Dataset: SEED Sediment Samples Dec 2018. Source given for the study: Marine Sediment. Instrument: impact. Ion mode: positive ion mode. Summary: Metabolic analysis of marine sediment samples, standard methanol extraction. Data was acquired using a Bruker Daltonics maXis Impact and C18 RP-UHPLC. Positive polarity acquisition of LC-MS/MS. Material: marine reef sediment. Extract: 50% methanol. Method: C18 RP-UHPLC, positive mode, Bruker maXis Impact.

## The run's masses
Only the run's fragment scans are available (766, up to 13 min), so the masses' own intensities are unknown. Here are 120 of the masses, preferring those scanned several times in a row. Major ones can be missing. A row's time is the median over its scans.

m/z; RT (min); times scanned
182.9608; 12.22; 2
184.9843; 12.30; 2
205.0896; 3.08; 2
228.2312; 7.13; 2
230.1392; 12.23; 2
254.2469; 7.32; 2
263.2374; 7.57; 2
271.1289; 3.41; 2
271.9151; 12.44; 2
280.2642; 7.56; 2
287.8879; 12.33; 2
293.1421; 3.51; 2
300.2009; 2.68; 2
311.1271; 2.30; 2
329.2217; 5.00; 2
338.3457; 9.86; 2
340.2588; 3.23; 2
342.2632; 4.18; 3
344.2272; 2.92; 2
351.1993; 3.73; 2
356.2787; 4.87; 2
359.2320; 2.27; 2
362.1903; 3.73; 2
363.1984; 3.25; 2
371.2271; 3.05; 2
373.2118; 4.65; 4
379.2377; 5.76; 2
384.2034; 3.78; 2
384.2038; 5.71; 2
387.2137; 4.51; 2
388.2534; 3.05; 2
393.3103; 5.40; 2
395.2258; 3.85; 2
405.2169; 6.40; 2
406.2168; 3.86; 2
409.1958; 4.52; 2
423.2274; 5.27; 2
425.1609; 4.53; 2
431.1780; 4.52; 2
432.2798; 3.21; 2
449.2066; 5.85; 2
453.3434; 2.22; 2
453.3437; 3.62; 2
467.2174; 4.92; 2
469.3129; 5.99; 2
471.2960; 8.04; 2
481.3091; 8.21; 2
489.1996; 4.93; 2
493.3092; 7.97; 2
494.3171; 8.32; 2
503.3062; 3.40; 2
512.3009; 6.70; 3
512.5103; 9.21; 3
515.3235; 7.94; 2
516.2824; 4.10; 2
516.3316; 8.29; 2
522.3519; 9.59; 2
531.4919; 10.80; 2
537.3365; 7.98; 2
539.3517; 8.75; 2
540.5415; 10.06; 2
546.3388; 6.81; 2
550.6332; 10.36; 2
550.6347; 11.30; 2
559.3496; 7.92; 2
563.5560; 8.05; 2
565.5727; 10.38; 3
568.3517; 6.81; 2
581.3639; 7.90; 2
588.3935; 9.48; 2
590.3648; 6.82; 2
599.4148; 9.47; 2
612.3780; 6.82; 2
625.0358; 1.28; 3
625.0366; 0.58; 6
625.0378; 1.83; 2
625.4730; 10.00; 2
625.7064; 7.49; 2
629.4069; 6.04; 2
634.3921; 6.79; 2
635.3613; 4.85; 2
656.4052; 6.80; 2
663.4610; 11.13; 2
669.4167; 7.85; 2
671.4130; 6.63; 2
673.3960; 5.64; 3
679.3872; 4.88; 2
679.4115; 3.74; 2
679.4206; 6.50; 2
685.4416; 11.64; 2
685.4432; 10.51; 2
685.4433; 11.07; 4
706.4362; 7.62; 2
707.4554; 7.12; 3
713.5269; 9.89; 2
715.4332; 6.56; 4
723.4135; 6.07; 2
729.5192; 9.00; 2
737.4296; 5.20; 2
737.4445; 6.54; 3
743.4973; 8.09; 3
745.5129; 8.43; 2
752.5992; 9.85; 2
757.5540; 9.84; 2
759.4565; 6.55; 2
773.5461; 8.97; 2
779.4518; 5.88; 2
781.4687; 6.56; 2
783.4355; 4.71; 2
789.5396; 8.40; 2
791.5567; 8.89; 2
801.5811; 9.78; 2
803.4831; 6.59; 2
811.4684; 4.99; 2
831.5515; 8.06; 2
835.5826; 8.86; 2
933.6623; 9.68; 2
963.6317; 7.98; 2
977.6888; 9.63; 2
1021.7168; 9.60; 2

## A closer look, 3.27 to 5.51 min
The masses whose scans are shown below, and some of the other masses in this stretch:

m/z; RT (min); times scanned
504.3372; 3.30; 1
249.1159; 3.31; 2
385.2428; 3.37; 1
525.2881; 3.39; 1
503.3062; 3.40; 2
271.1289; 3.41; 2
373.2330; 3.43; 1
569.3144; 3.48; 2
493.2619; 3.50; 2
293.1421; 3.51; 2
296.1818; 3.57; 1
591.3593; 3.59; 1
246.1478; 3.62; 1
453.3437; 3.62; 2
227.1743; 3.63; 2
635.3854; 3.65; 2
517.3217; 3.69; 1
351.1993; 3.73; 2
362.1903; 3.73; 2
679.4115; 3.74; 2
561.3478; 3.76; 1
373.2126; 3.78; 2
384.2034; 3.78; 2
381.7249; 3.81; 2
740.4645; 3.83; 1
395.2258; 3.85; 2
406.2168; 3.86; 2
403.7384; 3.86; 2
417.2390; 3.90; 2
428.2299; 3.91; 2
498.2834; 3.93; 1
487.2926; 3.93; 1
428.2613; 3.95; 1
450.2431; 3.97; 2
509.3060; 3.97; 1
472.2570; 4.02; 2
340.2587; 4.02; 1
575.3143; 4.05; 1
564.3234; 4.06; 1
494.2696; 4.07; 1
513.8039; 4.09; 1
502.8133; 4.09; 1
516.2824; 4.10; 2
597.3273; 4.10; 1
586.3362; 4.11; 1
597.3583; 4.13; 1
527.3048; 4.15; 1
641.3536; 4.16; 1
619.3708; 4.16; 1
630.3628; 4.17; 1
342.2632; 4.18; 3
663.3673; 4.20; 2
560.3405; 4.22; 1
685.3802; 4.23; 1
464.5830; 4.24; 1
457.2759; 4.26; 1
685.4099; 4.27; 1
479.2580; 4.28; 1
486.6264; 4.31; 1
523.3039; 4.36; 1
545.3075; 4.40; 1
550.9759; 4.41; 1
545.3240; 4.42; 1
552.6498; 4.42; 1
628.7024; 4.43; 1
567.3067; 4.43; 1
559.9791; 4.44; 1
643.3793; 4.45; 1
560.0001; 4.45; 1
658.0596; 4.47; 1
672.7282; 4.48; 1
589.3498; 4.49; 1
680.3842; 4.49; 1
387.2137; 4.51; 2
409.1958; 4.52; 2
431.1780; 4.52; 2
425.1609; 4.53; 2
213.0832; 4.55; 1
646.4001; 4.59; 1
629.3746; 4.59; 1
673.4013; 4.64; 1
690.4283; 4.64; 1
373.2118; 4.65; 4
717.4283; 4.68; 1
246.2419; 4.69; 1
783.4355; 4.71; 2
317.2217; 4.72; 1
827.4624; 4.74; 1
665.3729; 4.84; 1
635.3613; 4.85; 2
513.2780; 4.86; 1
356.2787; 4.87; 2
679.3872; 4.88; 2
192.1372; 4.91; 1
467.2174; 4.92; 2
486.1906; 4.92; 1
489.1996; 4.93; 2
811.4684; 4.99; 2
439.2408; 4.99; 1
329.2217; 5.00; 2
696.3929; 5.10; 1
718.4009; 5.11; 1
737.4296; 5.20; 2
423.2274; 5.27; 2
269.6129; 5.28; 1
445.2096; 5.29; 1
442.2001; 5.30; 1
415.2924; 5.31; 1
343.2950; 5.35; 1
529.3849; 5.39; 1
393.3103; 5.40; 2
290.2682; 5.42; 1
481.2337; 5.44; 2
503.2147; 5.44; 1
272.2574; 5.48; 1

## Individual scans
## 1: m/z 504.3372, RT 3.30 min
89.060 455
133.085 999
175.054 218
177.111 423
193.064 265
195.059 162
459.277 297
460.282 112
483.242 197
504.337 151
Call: Ion C22H50NO11+, likely [M+NH4]+ of C22H46O11; structure open. Likely class: Organooxygen compounds.
Assigned peaks: 504.337 = precursor; 459.277 = C20H43O11+ (loss of C2H7N); 193.064 = C14H9O+; 177.111 = C8H17O4+; 133.085 = C6H13O3+; 89.060 = C4H9O2+
Possible structures for C22H46O11 [M+NH4]+ (probability): 0.43 CCOCCOCCOCCOCCOCCOCCOCCOCCOCCOCCO; 0.57 something else

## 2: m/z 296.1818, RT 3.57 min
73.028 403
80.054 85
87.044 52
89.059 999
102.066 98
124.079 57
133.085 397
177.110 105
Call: Fragments with one fitting formula: 133.085 C6H13O3+, 89.059 C4H9O2+, 73.028 C3H5O2+.

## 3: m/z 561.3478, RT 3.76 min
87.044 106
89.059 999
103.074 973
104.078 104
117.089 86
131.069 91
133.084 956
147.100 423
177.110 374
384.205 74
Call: Composition C25H53O13+; not identified further. Another ion of the same compound would help confirm this.
Assigned peaks: 147.100 = C7H15O3+; 133.084 = C6H13O3+; 131.069 = C6H11O3+; 103.074 = C5H11O2+; 89.059 = C4H9O2+; 87.044 = C4H7O2+

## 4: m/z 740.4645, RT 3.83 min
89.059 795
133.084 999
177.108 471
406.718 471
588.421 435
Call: Best structure, with high confidence: HO-PEG16-OH, OCCOCCOCCOCCOCCOCCOCCOCCOCCOCCOCCOCCOCCOCCOCCOCCO (C32H66O17, [M+NH4]+). Likely class: Organooxygen compounds.
Assigned peaks: 133.084 = C6H13O3+ from *CCOCCOCCO; 89.059 = C4H9O2+ from *CCOCCO
Possible structures for C32H66O17 [M+NH4]+ (probability): 0.92 HO-PEG16-OH, OCCOCCOCCOCCOCCOCCOCCOCCOCCOCCOCCOCCOCCOCCOCCOCCO; 0.08 something else

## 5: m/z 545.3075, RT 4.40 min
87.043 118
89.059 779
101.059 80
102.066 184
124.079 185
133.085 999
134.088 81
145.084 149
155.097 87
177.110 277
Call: Fragments with one fitting formula: 89.059 C4H9O2+, 87.043 C4H7O2+.

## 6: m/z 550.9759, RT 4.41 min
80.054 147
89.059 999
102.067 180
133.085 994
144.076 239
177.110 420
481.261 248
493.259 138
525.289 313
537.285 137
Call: Fragments with one fitting formula: 144.076 C5H10N3O2+, 89.059 C4H9O2+.

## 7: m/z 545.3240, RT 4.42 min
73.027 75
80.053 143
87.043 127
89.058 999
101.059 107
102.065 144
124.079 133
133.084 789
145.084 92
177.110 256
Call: Fragments with one fitting formula: 102.065 C3H8N3O+.

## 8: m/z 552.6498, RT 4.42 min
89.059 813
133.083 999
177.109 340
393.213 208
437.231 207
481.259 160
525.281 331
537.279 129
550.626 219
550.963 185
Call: No confident match or formula.

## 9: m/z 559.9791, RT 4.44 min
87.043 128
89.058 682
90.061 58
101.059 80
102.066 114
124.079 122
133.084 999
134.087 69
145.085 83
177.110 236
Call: Fragments with one fitting formula: 145.085 C7H13O3+, 102.066 C3H8N3O+, 101.059 C5H9O2+.

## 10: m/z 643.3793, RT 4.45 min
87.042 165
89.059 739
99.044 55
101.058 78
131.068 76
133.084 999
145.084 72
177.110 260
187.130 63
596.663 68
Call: Fragments with one fitting formula: 99.044 C5H7O2+.

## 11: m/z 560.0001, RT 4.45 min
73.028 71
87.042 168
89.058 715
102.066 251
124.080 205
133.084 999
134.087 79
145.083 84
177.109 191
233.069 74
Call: Fragments with one fitting formula: 102.066 C3H8N3O+, 73.028 C3H5O2+.

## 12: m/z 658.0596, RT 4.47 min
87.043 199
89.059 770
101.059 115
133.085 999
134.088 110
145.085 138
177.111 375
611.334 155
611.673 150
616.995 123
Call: Fragments with one fitting formula: 101.059 C5H9O2+, 89.059 C4H9O2+, 87.043 C4H7O2+.

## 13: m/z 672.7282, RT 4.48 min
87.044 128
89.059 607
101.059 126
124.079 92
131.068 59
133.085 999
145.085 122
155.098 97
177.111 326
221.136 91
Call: Fragments with one fitting formula: 145.085 C7H13O3+, 101.059 C5H9O2+, 89.059 C4H9O2+, 87.044 C4H7O2+.

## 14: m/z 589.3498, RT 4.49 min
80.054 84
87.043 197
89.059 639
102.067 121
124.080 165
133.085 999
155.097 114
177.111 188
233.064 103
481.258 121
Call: Fragments with one fitting formula: 133.085 C6H13O3+, 89.059 C4H9O2+.

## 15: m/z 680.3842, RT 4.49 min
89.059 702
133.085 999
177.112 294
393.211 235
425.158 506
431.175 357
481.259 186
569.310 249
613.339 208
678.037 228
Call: Fragments with one fitting formula: 133.085 C6H13O3+, 89.059 C4H9O2+.

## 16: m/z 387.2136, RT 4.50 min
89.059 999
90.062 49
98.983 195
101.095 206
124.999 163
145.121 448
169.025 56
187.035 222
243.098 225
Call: [M+H]+ of C16H35O8P, probably bis[2-(2-butoxyethoxy)ethyl] hydrogen phosphate, CCCCOCCOCCOP(=O)(O)OCCOCCOCCCC. Likely class: Organic phosphoric acids and derivatives.
Assigned peaks: 243.098 = C8H20O6P+ from *OP(=O)(O)OCCOCCOCCCC; 187.035 = C4H12O6P+; 169.025 = C4H10O5P+; 145.121 = C8H17O2+ from *CCOCCOCCCC; 124.999 = C2H6O4P+; 101.095 = C6H13O+ from *CCOCCCC; 98.983 = H4O4P+; 89.059 = C4H9O2+
Possible structures for C16H35O8P [M+H]+ (probability): 0.70 bis[2-(2-butoxyethoxy)ethyl] hydrogen phosphate, CCCCOCCOCCOP(=O)(O)OCCOCCOCCCC; 0.30 something else

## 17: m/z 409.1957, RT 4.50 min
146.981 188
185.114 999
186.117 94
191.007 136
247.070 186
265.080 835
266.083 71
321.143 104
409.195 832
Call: Elutes with scan 16, and the two masses fit one molecule, C16H35O8P, as [M+H]+ there and [M+Na]+ here. [M+Na]+ of C16H35O8P; best candidate, uncertain: bis[2-(2-butoxyethoxy)ethyl] hydrogen phosphate, CCCCOCCOCCOP(=O)(O)OCCOCCOCCCC. Likely class: Organic phosphoric acids and derivatives.
Assigned peaks: 409.195 = precursor; 321.143 = C12H27NaO6P+ (loss of C4H8O2); 265.080 = C8H19NaO6P+; 247.070 = C8H17NaO5P+; 191.007 = C4H9NaO5P+; 185.114 = C8H18NaO3+; 146.981 = C2H5NaO4P+
Possible structures for C16H35O8P [M+Na]+ (probability): 0.69 bis[2-(2-butoxyethoxy)ethyl] hydrogen phosphate, CCCCOCCOCCOP(=O)(O)OCCOCCOCCCC; 0.31 something else

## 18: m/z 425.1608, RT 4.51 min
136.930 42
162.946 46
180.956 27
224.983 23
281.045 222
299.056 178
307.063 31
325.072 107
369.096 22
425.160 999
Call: Likely metal adduct ion.

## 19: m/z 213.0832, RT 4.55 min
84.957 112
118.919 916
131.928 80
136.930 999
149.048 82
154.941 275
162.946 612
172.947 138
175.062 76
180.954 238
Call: Likely inorganic or metal-containing ion.

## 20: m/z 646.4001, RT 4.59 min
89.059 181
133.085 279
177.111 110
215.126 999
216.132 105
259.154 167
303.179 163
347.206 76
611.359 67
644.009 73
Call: Ion C29H60NO14+, likely [M+NH4]+ of C29H56O14; structure open.
Assigned peaks: 611.359 = C29H55O13+ (loss of H2O + NH3); 347.206 = C17H31O7+; 303.179 = C15H27O6+; 215.126 = C11H19O4+; 177.111 = C8H17O4+; 133.085 = C6H13O3+; 89.059 = C4H9O2+
Possible structures for C29H56O14 [M+NH4]+ (probability): 0.16 O=C(O)CCCCCCCC(=O)OCCOCCOCCOCCOCCOCCOCCOCCOCCOCCO (in silico); 0.84 something else

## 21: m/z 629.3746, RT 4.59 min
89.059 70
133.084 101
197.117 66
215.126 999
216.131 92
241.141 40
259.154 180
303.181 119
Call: Comes out with scan 20, and the two masses fit one molecule, C29H56O14, as [M+NH4]+ there and [M+H]+ here. So this ion is probably C29H57O14+.
Assigned peaks: 215.126 = C11H19O4+; 197.117 = C11H17O3+; 89.059 = C4H9O2+

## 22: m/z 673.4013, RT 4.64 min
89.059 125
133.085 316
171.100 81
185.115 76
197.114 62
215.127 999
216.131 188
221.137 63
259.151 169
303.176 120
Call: Ion C31H61O15+, likely [M+H]+ of C31H60O15; structure open.
Assigned peaks: 221.137 = C10H21O5+; 215.127 = C11H19O4+; 185.115 = C10H17O3+; 133.085 = C6H13O3+; 89.059 = C4H9O2+
Possible structures for C31H60O15 [M+H]+ (probability): 0.22 O=C(O)CCCCCCCC(=O)OCCOCCOCCOCCOCCOCCOCCOCCOCCOCCOCCO (in silico); 0.78 something else

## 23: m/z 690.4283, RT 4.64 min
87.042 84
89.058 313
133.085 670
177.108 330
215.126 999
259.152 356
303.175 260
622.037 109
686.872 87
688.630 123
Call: Comes out with scan 22, and the two masses fit one molecule, C31H60O15, as [M+H]+ there and [M+NH4]+ here. The ion is then C31H64NO15+.
Assigned peaks: 259.152 = C13H23O5+; 215.126 = C11H19O4+; 133.085 = C6H13O3+; 89.058 = C4H9O2+
Possible structures for C31H60O15 [M+NH4]+ (probability): 0.16 O=C(O)CCCCCCCC(=O)OCCOCCOCCOCCOCCOCCOCCOCCOCCOCCOCCO (in silico); 0.84 something else

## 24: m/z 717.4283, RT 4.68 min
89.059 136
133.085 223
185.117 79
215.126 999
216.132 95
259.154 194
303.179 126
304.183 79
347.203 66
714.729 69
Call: Ion C33H65O16+, likely [M+H]+ of C33H64O16; structure open.
Assigned peaks: 303.179 = C15H27O6+; 259.154 = C13H23O5+; 215.126 = C11H19O4+; 185.117 = C10H17O3+; 133.085 = C6H13O3+; 89.059 = C4H9O2+
Possible structures for C33H64O16 [M+H]+ (probability): 0.09 O=C(O)CCCCCCCC(=O)OCCOCCOCCOCCOCCOCCOCCOCCOCCOCCOCCOCCO (in silico); 0.03 O=C(CCCCCCCC(=O)OCCOCCOCCOCCOCCOCCO)OCCOCCOCCOCCOCCOCCO (in silico); 0.88 something else

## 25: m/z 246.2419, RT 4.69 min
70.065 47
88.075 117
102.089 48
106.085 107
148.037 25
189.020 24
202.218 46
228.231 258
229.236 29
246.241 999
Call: Ion formula probably C14H32NO2+. A better scan would help confirm this.
Assigned peaks: 246.241 = precursor; 228.231 = C14H30NO+ (loss of H2O)

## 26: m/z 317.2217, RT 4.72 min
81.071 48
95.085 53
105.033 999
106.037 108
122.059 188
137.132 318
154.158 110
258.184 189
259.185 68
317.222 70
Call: Ion formula probably C19H29N2O2+.
Assigned peaks: 317.222 = precursor; 258.184 = C17H24NO+ (loss of C2H5NO); 154.158 = C10H20N+; 137.132 = C10H17+; 122.059 = C7H8NO+; 105.033 = C7H5O+; 95.085 = C7H11+

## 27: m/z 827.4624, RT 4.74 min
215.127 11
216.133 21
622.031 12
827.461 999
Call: Ion formula probably C37H72NaO18+. Another ion of the same compound would help confirm this.

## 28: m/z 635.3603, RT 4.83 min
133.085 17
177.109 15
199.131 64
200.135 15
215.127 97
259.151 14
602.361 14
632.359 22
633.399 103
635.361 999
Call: Fragments with one fitting formula: 133.085 C6H13O3+.

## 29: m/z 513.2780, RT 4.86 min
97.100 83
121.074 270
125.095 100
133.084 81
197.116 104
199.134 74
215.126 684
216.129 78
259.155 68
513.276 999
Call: Fragments with one fitting formula: 97.100 C7H13+.

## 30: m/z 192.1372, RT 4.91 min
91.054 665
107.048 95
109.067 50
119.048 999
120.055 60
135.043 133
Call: Fragments with one fitting formula: 120.055 C6H6N3+, 107.048 C7H7O+, 91.054 C7H7+.

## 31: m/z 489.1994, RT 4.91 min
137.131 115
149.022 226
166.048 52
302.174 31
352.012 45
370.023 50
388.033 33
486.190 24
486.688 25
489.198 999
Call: Ion C26H30N2NaO6+, likely [M+Na]+ of C26H30N2O6; structure open. Another ion of the same compound would help confirm this.
Assigned peaks: 489.198 = precursor; 302.174 = C18H24NO3+; 166.048 = C8H8NO3+; 149.022 = C8H5O3+; 137.131 = C10H17+

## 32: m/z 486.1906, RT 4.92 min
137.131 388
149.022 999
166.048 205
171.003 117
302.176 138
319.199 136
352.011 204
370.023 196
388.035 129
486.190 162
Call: Fragments with one fitting formula: 137.131 C10H17+.

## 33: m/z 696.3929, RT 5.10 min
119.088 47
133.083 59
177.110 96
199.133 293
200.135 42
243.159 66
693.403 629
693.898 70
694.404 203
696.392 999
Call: Unknown.

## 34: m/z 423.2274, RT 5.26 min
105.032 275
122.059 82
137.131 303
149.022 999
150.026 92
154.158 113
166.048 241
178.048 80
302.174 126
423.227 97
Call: Ion C25H31N2O4+, likely [M+H]+ of C25H30N2O4; structure open. Likely class: Benzene and substituted derivatives.
Assigned peaks: 423.227 = precursor; 302.174 = C18H24NO3+; 178.048 = C9H8NO3+; 166.048 = C8H8NO3+; 154.158 = C10H20N+; 149.022 = C8H5O3+; 137.131 = C10H17+; 122.059 = C7H8NO+; 105.032 = C7H5O+

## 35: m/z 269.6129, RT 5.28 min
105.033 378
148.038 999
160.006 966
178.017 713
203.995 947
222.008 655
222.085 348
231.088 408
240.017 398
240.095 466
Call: No confident match or formula.

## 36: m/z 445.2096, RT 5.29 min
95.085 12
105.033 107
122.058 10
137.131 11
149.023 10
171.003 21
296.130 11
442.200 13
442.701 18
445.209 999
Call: Elutes with scan 34, and together they fit one molecule, C25H30N2O4, as [M+H]+ there and [M+Na]+ here. So this ion is probably C25H30N2NaO4+.
Assigned peaks: 149.023 = C8H5O3+; 137.131 = C10H17+; 122.058 = C7H8NO+; 105.033 = C7H5O+; 95.085 = C7H11+

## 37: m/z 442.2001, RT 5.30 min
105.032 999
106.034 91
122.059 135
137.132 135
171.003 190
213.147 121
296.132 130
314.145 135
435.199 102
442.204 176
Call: Fragments with one fitting formula: 137.132 C10H17+, 122.059 C7H8NO+.

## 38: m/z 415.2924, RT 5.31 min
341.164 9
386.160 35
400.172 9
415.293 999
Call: Composition C23H40N2NaO3+; not identified further. Another ion of the same compound would help confirm this.

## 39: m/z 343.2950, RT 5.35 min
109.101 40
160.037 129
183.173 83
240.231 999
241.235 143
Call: Composition C19H39N2O3+; not identified further. Likely class: Carboxylic acids and derivatives.
Assigned peaks: 240.231 = C15H30NO+; 183.173 = C12H23O+; 109.101 = C8H13+

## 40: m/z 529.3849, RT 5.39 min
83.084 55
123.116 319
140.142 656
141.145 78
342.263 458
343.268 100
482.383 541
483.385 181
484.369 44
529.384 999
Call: Ion formula probably C28H53N2O7+.
Assigned peaks: 529.384 = precursor; 342.263 = C19H36NO4+; 140.142 = C9H18N+; 123.116 = C9H15+; 83.084 = C6H11+

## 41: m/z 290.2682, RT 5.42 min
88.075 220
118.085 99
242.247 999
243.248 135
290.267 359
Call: Ion formula probably C16H36NO3+. A better scan would help confirm this.
Assigned peaks: 290.267 = precursor; 242.247 = C15H32NO+ (loss of CH4O2); 118.085 = C5H12NO2+; 88.075 = C4H10NO+
Possible structures for C16H35NO3 [M+H]+ (probability): 0.29 N,N-bis(2-hydroxyethyl)dodecan-1-amine oxide, CCCCCCCCCCCC[N+]([O-])(CCO)CCO; 0.71 something else

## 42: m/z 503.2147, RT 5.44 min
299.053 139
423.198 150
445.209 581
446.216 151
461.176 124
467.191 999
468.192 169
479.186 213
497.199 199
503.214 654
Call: Ion C27H32N2NaO6+, likely [M+Na]+ of C27H32N2O6; structure open. Likely class: Benzene and substituted derivatives. Another ion of the same compound would help confirm this.
Assigned peaks: 503.214 = precursor; 423.198 = C23H30NNaO5+•; 299.053 = C16H11O6+

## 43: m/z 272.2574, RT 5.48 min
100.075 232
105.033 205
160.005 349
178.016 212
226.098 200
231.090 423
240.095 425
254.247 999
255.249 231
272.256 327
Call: Composition C16H34NO2+; not identified further. Much of the strong signal is not assigned to this ion.

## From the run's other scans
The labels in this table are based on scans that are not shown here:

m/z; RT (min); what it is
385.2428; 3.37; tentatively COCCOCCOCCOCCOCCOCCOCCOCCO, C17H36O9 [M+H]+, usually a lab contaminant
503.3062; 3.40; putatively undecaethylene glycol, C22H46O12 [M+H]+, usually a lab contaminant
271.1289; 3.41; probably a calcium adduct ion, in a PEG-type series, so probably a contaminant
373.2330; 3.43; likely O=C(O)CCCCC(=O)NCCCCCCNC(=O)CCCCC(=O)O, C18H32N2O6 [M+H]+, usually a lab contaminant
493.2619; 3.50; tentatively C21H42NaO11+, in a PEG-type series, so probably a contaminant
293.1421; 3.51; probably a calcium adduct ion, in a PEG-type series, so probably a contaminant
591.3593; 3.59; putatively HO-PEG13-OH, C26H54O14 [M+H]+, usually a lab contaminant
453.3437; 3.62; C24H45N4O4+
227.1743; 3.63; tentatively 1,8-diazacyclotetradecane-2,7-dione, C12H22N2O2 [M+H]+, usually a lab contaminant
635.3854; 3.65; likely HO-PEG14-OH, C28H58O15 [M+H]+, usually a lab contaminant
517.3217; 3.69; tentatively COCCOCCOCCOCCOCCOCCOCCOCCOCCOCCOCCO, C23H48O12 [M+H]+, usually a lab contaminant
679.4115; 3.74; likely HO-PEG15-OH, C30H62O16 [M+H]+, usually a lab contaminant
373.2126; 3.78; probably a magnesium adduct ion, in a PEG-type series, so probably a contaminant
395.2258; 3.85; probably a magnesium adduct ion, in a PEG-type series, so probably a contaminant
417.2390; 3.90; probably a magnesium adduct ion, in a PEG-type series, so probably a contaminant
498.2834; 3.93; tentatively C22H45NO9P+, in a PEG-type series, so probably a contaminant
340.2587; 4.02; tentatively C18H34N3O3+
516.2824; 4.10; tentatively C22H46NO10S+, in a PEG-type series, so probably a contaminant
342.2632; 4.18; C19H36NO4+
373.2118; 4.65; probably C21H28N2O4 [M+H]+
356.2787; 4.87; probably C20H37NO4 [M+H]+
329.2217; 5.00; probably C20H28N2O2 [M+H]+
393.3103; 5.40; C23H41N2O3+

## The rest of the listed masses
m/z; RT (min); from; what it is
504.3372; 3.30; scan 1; probably C22H46O11 [M+NH4]+
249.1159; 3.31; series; likely an ethoxylated polymer, one of a series with steps of C2H4O
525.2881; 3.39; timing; probably [M+Na]+ of the molecule that gives 503.3062 (putatively undecaethylene glycol), usually a lab contaminant
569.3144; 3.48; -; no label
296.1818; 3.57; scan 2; no label
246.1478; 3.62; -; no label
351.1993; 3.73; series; likely an ethoxylated polymer, one of a series with steps of C2H4O
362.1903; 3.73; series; likely an ethoxylated polymer, one of a series with steps of C2H4O
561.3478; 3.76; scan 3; probably C25H53O13+
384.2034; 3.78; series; likely an ethoxylated polymer, one of a series with steps of C2H4O
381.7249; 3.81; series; likely an ethoxylated polymer, one of a series with steps of C2H4O
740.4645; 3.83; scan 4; HO-PEG16-OH, C32H66O17 [M+NH4]+, usually a lab contaminant
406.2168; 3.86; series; likely an ethoxylated polymer, one of a series with steps of C2H4O
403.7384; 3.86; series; likely an ethoxylated polymer, one of a series with steps of C2H4O
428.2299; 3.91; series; likely an ethoxylated polymer, one of a series with steps of C2H4O
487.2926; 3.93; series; likely an ethoxylated polymer, one of a series with steps of C2H4O
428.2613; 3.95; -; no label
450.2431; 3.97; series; likely an ethoxylated polymer, one of a series with steps of C2H4O
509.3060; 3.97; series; likely an ethoxylated polymer, one of a series with steps of C2H4O
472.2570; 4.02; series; likely an ethoxylated polymer, one of a series with steps of C2H4O
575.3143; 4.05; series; likely an ethoxylated polymer, one of a series with steps of C2H4O
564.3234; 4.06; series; likely an ethoxylated polymer, one of a series with steps of C2H4O
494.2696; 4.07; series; likely an ethoxylated polymer, one of a series with steps of C2H4O
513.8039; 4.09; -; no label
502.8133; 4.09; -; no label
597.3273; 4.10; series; likely an ethoxylated polymer, one of a series with steps of C2H4O
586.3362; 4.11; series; likely an ethoxylated polymer, one of a series with steps of C2H4O
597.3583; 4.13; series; likely an ethoxylated polymer, one of a series with steps of C2H4O
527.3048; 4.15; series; likely an ethoxylated polymer, one of a series with steps of C2H4O
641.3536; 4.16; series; likely an ethoxylated polymer, one of a series with steps of C2H4O
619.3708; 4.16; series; likely an ethoxylated polymer, one of a series with steps of C2H4O
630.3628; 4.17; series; likely an ethoxylated polymer, one of a series with steps of C2H4O
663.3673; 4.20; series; likely an ethoxylated polymer, one of a series with steps of C2H4O
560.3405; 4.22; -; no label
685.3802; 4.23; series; likely an ethoxylated polymer, one of a series with steps of C2H4O
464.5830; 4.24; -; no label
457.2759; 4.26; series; likely an ethoxylated polymer, one of a series with steps of C2H4O
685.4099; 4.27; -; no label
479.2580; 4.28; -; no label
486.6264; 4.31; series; likely an ethoxylated polymer, one of a series with steps of C2H4O
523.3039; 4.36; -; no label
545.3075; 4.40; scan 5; no label
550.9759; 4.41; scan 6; no label
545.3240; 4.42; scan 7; no label
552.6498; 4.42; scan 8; no label
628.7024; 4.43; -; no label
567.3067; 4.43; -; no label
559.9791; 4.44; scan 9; no label
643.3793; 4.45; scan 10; no label
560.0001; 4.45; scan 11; no label
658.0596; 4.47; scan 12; no label
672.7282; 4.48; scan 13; no label
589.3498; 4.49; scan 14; no label
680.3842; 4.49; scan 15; no label
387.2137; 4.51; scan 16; likely bis[2-(2-butoxyethoxy)ethyl] hydrogen phosphate, C16H35O8P [M+H]+, usually a lab contaminant
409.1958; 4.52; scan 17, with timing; probably [M+Na]+ of the molecule that gives 387.2137 (C16H35O8P), usually a lab contaminant
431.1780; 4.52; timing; probably [M+2Na-H]+ of the molecule that gives 387.2137 (C16H35O8P), usually a lab contaminant
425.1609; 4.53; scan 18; probably a metal adduct ion
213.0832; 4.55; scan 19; probably an inorganic or metal-containing ion
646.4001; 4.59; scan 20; probably C29H56O14 [M+NH4]+
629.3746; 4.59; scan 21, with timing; probably [M+H]+ of the molecule that gives 646.4001 (C29H56O14)
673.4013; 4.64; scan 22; probably C31H60O15 [M+H]+
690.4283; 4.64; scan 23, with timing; probably [M+NH4]+ of the molecule that gives 673.4013 (C31H60O15)
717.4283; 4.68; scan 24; probably C33H64O16 [M+H]+
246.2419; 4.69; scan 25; tentatively C14H32NO2+
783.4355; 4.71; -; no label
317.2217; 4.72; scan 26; tentatively C19H29N2O2+
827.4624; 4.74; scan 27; tentatively C37H72NaO18+
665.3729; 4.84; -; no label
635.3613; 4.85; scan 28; no label
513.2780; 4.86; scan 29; no label
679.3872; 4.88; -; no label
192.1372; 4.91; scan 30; no label
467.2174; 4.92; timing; probably [M+H]+ of the molecule that gives 489.1996 (C26H30N2O6)
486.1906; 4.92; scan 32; no label
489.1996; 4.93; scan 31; probably C26H30N2O6 [M+Na]+
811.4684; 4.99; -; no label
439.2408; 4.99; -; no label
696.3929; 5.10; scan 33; no label
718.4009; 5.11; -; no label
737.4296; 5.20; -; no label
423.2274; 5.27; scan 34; probably C25H30N2O4 [M+H]+
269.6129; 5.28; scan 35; no label
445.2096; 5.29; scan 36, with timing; probably [M+Na]+ of the molecule that gives 423.2274 (C25H30N2O4)
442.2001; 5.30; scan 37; no label
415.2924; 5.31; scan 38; probably C23H40N2NaO3+
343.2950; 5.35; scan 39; C19H39N2O3+
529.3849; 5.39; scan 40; tentatively C28H53N2O7+
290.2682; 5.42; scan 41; tentatively C16H36NO3+
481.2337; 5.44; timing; probably [M+H]+ of the molecule that gives 503.2147 (C27H32N2O6)
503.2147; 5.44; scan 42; probably C27H32N2O6 [M+Na]+
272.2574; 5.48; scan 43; probably C16H34NO2+ (the spectrum may be mixed)

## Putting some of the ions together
- At 3.40 min, 2 masses probably come from one molecule, putatively undecaethylene glycol (C22H46O12), usually a lab contaminant: 503.3062 [M+H]+ and 525.2881 [M+Na]+.
- At 4.51 min, 3 masses probably come from one molecule, likely bis[2-(2-butoxyethoxy)ethyl] hydrogen phosphate (C16H35O8P), usually a lab contaminant: 387.2137 [M+H]+, 409.1958 [M+Na]+ and 431.1780 [M+2Na-H]+.
- At 4.59 min, 2 masses probably come from one molecule, C29H56O14: 646.4001 [M+NH4]+ and 629.3746 [M+H]+.
- At 4.64 min, 2 masses probably come from one molecule, C31H60O15: 673.4013 [M+H]+ and 690.4283 [M+NH4]+.
- At 4.93 min, 2 masses probably come from one molecule, C26H30N2O6: 489.1996 [M+Na]+ and 467.2174 [M+H]+.
- At 5.27 min, 2 masses probably come from one molecule, C25H30N2O4: 423.2274 [M+H]+ and 445.2096 [M+Na]+.
- At 5.44 min, 2 masses probably come from one molecule, C27H32N2O6: 503.2147 [M+Na]+ and 481.2337 [M+H]+.